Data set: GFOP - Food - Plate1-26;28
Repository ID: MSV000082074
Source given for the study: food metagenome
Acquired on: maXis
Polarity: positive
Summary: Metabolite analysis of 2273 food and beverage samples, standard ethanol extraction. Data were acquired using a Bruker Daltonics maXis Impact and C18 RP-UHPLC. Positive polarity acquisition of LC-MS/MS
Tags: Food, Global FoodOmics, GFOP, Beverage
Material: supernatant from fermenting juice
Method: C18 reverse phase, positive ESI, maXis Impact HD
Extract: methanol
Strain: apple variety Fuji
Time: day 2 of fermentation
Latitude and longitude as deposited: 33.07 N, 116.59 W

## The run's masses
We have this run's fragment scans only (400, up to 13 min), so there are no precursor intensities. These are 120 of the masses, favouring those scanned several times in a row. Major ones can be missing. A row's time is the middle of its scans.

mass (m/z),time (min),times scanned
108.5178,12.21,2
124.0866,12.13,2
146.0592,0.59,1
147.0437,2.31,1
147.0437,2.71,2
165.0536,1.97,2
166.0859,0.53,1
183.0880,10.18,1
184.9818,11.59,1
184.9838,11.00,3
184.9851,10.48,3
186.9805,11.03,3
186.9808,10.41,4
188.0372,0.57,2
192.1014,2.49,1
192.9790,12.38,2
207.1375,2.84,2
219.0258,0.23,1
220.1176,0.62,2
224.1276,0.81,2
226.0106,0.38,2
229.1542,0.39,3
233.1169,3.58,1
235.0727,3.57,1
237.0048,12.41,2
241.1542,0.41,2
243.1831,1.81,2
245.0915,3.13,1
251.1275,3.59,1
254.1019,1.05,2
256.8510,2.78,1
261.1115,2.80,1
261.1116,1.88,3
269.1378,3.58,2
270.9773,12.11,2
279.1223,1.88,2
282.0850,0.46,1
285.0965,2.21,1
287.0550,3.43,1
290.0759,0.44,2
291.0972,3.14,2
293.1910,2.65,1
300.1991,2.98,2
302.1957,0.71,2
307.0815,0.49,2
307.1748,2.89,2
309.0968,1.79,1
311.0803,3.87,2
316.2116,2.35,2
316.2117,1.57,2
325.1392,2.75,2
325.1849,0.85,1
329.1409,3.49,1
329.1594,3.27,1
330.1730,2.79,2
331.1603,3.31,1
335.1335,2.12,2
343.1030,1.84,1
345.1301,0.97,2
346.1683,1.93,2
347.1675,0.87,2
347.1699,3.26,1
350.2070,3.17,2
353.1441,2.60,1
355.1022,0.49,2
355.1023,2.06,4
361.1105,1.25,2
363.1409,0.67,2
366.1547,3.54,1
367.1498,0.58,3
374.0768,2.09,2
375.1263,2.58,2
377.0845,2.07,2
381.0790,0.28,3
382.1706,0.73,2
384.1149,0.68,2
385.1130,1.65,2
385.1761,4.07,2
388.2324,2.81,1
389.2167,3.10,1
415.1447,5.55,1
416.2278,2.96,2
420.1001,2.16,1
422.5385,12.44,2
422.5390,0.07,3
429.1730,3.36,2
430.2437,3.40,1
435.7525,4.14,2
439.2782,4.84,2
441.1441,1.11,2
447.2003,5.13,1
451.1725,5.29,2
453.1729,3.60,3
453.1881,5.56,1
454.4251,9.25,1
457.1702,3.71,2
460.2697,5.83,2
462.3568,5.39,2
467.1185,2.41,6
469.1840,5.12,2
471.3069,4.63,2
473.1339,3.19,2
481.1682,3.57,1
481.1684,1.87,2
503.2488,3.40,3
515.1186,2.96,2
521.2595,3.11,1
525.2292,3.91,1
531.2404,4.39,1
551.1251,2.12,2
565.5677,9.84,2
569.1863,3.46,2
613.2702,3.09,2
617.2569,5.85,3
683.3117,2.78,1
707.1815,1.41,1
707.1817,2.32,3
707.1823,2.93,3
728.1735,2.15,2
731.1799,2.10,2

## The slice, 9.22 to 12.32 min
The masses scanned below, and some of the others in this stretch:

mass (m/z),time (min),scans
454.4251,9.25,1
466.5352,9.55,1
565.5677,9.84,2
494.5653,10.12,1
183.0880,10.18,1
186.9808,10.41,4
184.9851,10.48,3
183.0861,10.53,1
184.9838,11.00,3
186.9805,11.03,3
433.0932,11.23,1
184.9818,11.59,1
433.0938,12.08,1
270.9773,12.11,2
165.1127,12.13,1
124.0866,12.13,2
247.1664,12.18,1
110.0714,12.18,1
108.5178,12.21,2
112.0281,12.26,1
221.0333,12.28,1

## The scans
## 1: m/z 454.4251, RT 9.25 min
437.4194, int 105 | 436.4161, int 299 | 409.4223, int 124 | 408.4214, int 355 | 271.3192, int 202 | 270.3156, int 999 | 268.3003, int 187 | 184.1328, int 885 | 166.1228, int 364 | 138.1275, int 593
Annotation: Tentatively 10-(octadecylamino)-10-oxodecanoic acid, CCCCCCCCCCCCCCCCCCNC(=O)CCCCCCCCC(=O)O or a related isomer (C28H55NO3, [M+H]+). Confidence 0.69.
Assigned peaks: 138.1275: C9H16N+; 166.1228: C10H16NO+; 184.1328: C10H18NO2+; 268.3003: C18H38N+; 270.3156: C18H40N+; 436.4161: C28H54NO2+ (loss of H2O)

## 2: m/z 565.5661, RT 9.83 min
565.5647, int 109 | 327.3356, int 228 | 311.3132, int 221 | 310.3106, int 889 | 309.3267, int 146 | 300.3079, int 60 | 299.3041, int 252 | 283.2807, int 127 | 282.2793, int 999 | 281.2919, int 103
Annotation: [M+H]+ of C36H72N2O2; probably N-[2-(hexadecanoylamino)ethyl]octadecanamide, CCCCCCCCCCCCCCCCCC(=O)NCCNC(=O)CCCCCCCCCCCCCCC or a near isomer. Confidence 0.73. Class: Fatty Acyls.
Assigned peaks: 282.2793: C18H36NO+; 299.3041: C18H39N2O+; 309.3267: C20H41N2+; 310.3106: C20H40NO+; 327.3356: C20H43N2O+; 565.5647: C36H73N2O2+ (precursor)

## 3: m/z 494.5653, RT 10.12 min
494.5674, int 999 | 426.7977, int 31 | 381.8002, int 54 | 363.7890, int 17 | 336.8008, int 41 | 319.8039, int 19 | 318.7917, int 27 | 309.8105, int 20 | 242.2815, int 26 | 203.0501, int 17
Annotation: Reads as inorganic or metal-containing ion. Confidence 0.80.

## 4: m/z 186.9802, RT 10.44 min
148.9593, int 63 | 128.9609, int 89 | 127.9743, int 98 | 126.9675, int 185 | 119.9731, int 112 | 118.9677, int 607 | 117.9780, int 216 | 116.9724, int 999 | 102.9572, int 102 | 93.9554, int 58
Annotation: Reads as inorganic or metal-containing ion. Confidence 0.80.

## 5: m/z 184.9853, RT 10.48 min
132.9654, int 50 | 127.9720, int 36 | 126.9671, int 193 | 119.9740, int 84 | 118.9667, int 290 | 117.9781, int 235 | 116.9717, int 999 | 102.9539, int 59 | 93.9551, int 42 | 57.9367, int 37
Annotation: Reads as inorganic or metal-containing ion. Confidence 0.80.

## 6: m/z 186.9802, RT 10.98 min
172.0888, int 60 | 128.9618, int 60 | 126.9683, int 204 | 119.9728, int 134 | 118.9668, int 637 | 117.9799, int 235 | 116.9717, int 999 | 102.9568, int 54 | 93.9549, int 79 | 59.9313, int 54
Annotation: Reads as inorganic or metal-containing ion. Confidence 0.80.

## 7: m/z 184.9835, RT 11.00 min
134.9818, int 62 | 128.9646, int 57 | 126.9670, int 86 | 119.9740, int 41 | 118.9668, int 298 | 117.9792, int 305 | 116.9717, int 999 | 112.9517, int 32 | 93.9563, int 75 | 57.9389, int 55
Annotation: Reads as inorganic or metal-containing ion. Confidence 0.80.

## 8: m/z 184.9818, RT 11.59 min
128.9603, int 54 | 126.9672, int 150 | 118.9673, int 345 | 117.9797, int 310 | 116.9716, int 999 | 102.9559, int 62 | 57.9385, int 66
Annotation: Reads as inorganic or metal-containing ion. Confidence 0.80.

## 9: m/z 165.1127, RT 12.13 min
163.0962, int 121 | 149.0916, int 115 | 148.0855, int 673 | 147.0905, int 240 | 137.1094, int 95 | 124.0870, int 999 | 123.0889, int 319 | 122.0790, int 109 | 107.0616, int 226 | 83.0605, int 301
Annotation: Composition C8H13N4+; not identified further. A better scan would help confirm this.

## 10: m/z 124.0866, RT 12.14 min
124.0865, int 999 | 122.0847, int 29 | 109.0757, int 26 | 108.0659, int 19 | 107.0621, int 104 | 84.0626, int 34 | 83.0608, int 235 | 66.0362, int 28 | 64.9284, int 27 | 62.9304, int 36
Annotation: Composition C6H10N3+; not identified further.

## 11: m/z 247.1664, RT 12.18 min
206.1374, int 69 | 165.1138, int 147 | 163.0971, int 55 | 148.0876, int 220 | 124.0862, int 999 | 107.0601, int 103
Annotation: Best ion formula, uncertain: C12H19N6+. Confidence 0.74.
Assigned peaks: 107.0601: C6H7N2+; 124.0862: C6H10N3+; 148.0876: C8H10N3+ (loss of C4H9N3); 163.0971: C8H11N4+ (loss of C4H8N2); 165.1138: C8H13N4+ (loss of C4H6N2)

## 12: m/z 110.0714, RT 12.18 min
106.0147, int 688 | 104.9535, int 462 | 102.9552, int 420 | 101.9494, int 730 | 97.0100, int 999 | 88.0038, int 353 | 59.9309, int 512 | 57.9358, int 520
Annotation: Best ion formula, uncertain: C5H8N3+. The call may need more than this one scan. Some main peaks are unassigned, so the spectrum may be mixed.

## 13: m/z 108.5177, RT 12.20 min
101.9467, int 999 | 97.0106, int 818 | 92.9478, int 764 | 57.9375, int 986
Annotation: Reads as inorganic or metal-containing ion. Confidence 0.80.

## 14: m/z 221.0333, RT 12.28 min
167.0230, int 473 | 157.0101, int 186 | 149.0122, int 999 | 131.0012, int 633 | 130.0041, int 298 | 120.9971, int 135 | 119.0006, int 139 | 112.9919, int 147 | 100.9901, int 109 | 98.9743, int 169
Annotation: Probably not a sample metabolite as such: calcium adduct ion, CaC6H13O6+. Confidence 0.74.

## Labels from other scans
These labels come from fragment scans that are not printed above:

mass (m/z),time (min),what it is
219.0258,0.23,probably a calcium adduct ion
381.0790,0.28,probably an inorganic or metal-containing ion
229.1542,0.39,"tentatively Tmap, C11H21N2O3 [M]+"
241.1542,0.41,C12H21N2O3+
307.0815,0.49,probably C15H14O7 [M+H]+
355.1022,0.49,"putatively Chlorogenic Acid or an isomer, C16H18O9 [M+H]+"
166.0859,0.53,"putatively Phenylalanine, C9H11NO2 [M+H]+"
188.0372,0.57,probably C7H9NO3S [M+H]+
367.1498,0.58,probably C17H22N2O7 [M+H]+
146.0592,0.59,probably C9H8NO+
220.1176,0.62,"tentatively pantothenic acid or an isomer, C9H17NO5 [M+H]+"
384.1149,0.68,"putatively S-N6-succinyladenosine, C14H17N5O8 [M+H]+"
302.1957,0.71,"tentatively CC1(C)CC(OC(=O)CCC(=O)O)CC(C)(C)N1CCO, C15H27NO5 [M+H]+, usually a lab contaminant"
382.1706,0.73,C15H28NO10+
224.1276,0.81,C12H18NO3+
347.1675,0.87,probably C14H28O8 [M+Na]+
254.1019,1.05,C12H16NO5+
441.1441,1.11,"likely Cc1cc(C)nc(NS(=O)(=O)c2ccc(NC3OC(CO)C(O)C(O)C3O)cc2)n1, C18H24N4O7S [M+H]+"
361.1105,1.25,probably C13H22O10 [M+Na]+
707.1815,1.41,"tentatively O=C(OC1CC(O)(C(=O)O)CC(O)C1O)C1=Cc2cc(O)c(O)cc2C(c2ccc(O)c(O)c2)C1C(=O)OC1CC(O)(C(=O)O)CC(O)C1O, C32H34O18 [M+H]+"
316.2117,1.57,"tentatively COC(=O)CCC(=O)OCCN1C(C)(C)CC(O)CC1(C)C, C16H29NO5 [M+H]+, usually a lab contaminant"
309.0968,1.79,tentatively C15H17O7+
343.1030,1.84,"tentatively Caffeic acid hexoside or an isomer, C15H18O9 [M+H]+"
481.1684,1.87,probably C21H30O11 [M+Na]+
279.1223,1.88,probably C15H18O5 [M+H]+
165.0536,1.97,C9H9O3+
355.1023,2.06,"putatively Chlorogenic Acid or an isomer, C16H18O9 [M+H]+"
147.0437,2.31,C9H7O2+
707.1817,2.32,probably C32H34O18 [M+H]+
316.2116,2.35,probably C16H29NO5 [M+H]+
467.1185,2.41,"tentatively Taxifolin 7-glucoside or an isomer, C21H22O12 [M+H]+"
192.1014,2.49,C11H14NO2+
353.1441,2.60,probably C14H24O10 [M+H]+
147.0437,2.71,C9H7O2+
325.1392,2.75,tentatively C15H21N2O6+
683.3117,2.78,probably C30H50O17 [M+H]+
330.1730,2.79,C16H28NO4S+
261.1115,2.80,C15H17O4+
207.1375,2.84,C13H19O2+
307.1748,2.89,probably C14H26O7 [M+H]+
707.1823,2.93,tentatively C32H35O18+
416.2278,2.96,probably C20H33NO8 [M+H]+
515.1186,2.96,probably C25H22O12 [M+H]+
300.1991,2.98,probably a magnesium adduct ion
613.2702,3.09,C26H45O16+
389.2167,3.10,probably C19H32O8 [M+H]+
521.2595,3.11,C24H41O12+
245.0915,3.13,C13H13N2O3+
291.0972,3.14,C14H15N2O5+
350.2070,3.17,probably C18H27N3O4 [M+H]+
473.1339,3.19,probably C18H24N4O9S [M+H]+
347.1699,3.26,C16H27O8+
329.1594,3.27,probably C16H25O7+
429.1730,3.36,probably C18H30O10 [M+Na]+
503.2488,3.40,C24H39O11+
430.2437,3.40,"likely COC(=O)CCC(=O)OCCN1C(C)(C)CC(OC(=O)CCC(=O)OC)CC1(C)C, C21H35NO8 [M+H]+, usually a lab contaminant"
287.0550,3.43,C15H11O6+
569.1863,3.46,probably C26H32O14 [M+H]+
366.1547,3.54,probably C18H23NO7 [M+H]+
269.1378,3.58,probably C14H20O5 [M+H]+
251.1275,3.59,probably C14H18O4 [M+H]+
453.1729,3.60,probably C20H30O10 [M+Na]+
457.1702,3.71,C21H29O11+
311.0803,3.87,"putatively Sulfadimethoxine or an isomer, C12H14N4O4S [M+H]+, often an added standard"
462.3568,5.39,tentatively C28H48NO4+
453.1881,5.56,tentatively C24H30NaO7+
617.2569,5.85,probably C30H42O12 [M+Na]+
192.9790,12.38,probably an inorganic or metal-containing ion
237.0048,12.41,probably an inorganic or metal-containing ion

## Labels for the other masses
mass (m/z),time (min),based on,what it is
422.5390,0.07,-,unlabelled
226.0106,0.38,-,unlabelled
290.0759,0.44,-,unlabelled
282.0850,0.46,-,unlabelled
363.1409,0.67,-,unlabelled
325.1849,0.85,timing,probably [M+H]+ of the molecule that gives 347.1675 (C14H28O8)
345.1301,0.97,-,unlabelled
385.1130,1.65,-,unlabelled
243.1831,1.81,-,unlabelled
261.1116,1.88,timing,probably [M+H-H2O]+ of the molecule that gives 279.1223 (C15H18O5)
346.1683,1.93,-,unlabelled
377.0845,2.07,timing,probably [M+Na]+ of the molecule that gives 355.1023 (putatively Chlorogenic Acid or an isomer)
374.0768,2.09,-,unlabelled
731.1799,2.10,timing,probably [2M+Na]+ of the molecule that gives 355.1023 (putatively Chlorogenic Acid or an isomer)
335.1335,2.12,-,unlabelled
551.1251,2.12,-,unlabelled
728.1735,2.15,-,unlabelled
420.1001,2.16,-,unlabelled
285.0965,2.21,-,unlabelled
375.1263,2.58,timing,probably [M+Na]+ of the molecule that gives 353.1441 (C14H24O10)
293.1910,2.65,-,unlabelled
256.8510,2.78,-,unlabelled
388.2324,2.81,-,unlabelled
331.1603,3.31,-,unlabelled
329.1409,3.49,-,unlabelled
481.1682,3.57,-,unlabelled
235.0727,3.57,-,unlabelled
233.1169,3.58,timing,probably [M+H-2H2O]+ of the molecule that gives 269.1378 (C14H20O5)
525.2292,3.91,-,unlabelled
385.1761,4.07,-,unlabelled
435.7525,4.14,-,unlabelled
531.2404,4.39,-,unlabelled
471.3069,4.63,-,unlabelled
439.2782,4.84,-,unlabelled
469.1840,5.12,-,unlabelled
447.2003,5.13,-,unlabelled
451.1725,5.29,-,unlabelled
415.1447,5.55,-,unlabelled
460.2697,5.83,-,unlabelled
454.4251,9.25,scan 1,"tentatively 10-(octadecylamino)-10-oxodecanoic acid or an isomer, C28H55NO3 [M+H]+, usually a lab contaminant"
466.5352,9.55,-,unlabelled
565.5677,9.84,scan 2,"likely N-[2-(hexadecanoylamino)ethyl]octadecanamide or an isomer, C36H72N2O2 [M+H]+, usually a lab contaminant"
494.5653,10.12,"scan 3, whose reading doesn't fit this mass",unlabelled
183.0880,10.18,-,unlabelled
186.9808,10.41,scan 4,probably an inorganic or metal-containing ion
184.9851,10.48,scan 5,probably an inorganic or metal-containing ion
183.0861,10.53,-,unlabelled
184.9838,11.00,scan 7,probably an inorganic or metal-containing ion
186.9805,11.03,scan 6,probably an inorganic or metal-containing ion
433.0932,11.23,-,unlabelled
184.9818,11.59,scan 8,probably an inorganic or metal-containing ion
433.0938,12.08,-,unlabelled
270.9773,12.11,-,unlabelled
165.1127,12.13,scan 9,probably C8H13N4+
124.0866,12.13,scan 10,probably C6H10N3+
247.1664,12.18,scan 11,tentatively C12H19N6+
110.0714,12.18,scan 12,tentatively C5H8N3+ (the spectrum may be mixed)
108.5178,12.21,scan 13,probably an inorganic or metal-containing ion
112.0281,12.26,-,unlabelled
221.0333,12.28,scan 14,probably a calcium adduct ion
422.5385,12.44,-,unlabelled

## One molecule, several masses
- At 0.87 min, 2 masses probably come from one molecule, C14H28O8: 347.1675 [M+Na]+ and 325.1849 [M+H]+.
- At 1.88 min, 2 masses probably come from one molecule, C15H18O5: 279.1223 [M+H]+ and 261.1116 [M+H-H2O]+.
- At 2.06 min, 3 masses probably come from one molecule, putatively Chlorogenic Acid or an isomer (C16H18O9): 355.1023 [M+H]+, 377.0845 [M+Na]+ and 731.1799 [2M+Na]+.
- At 2.60 min, 2 masses probably come from one molecule, C14H24O10: 353.1441 [M+H]+ and 375.1263 [M+Na]+.
- At 3.58 min, 2 masses probably come from one molecule, C14H20O5: 269.1378 [M+H]+ and 233.1169 [M+H-2H2O]+.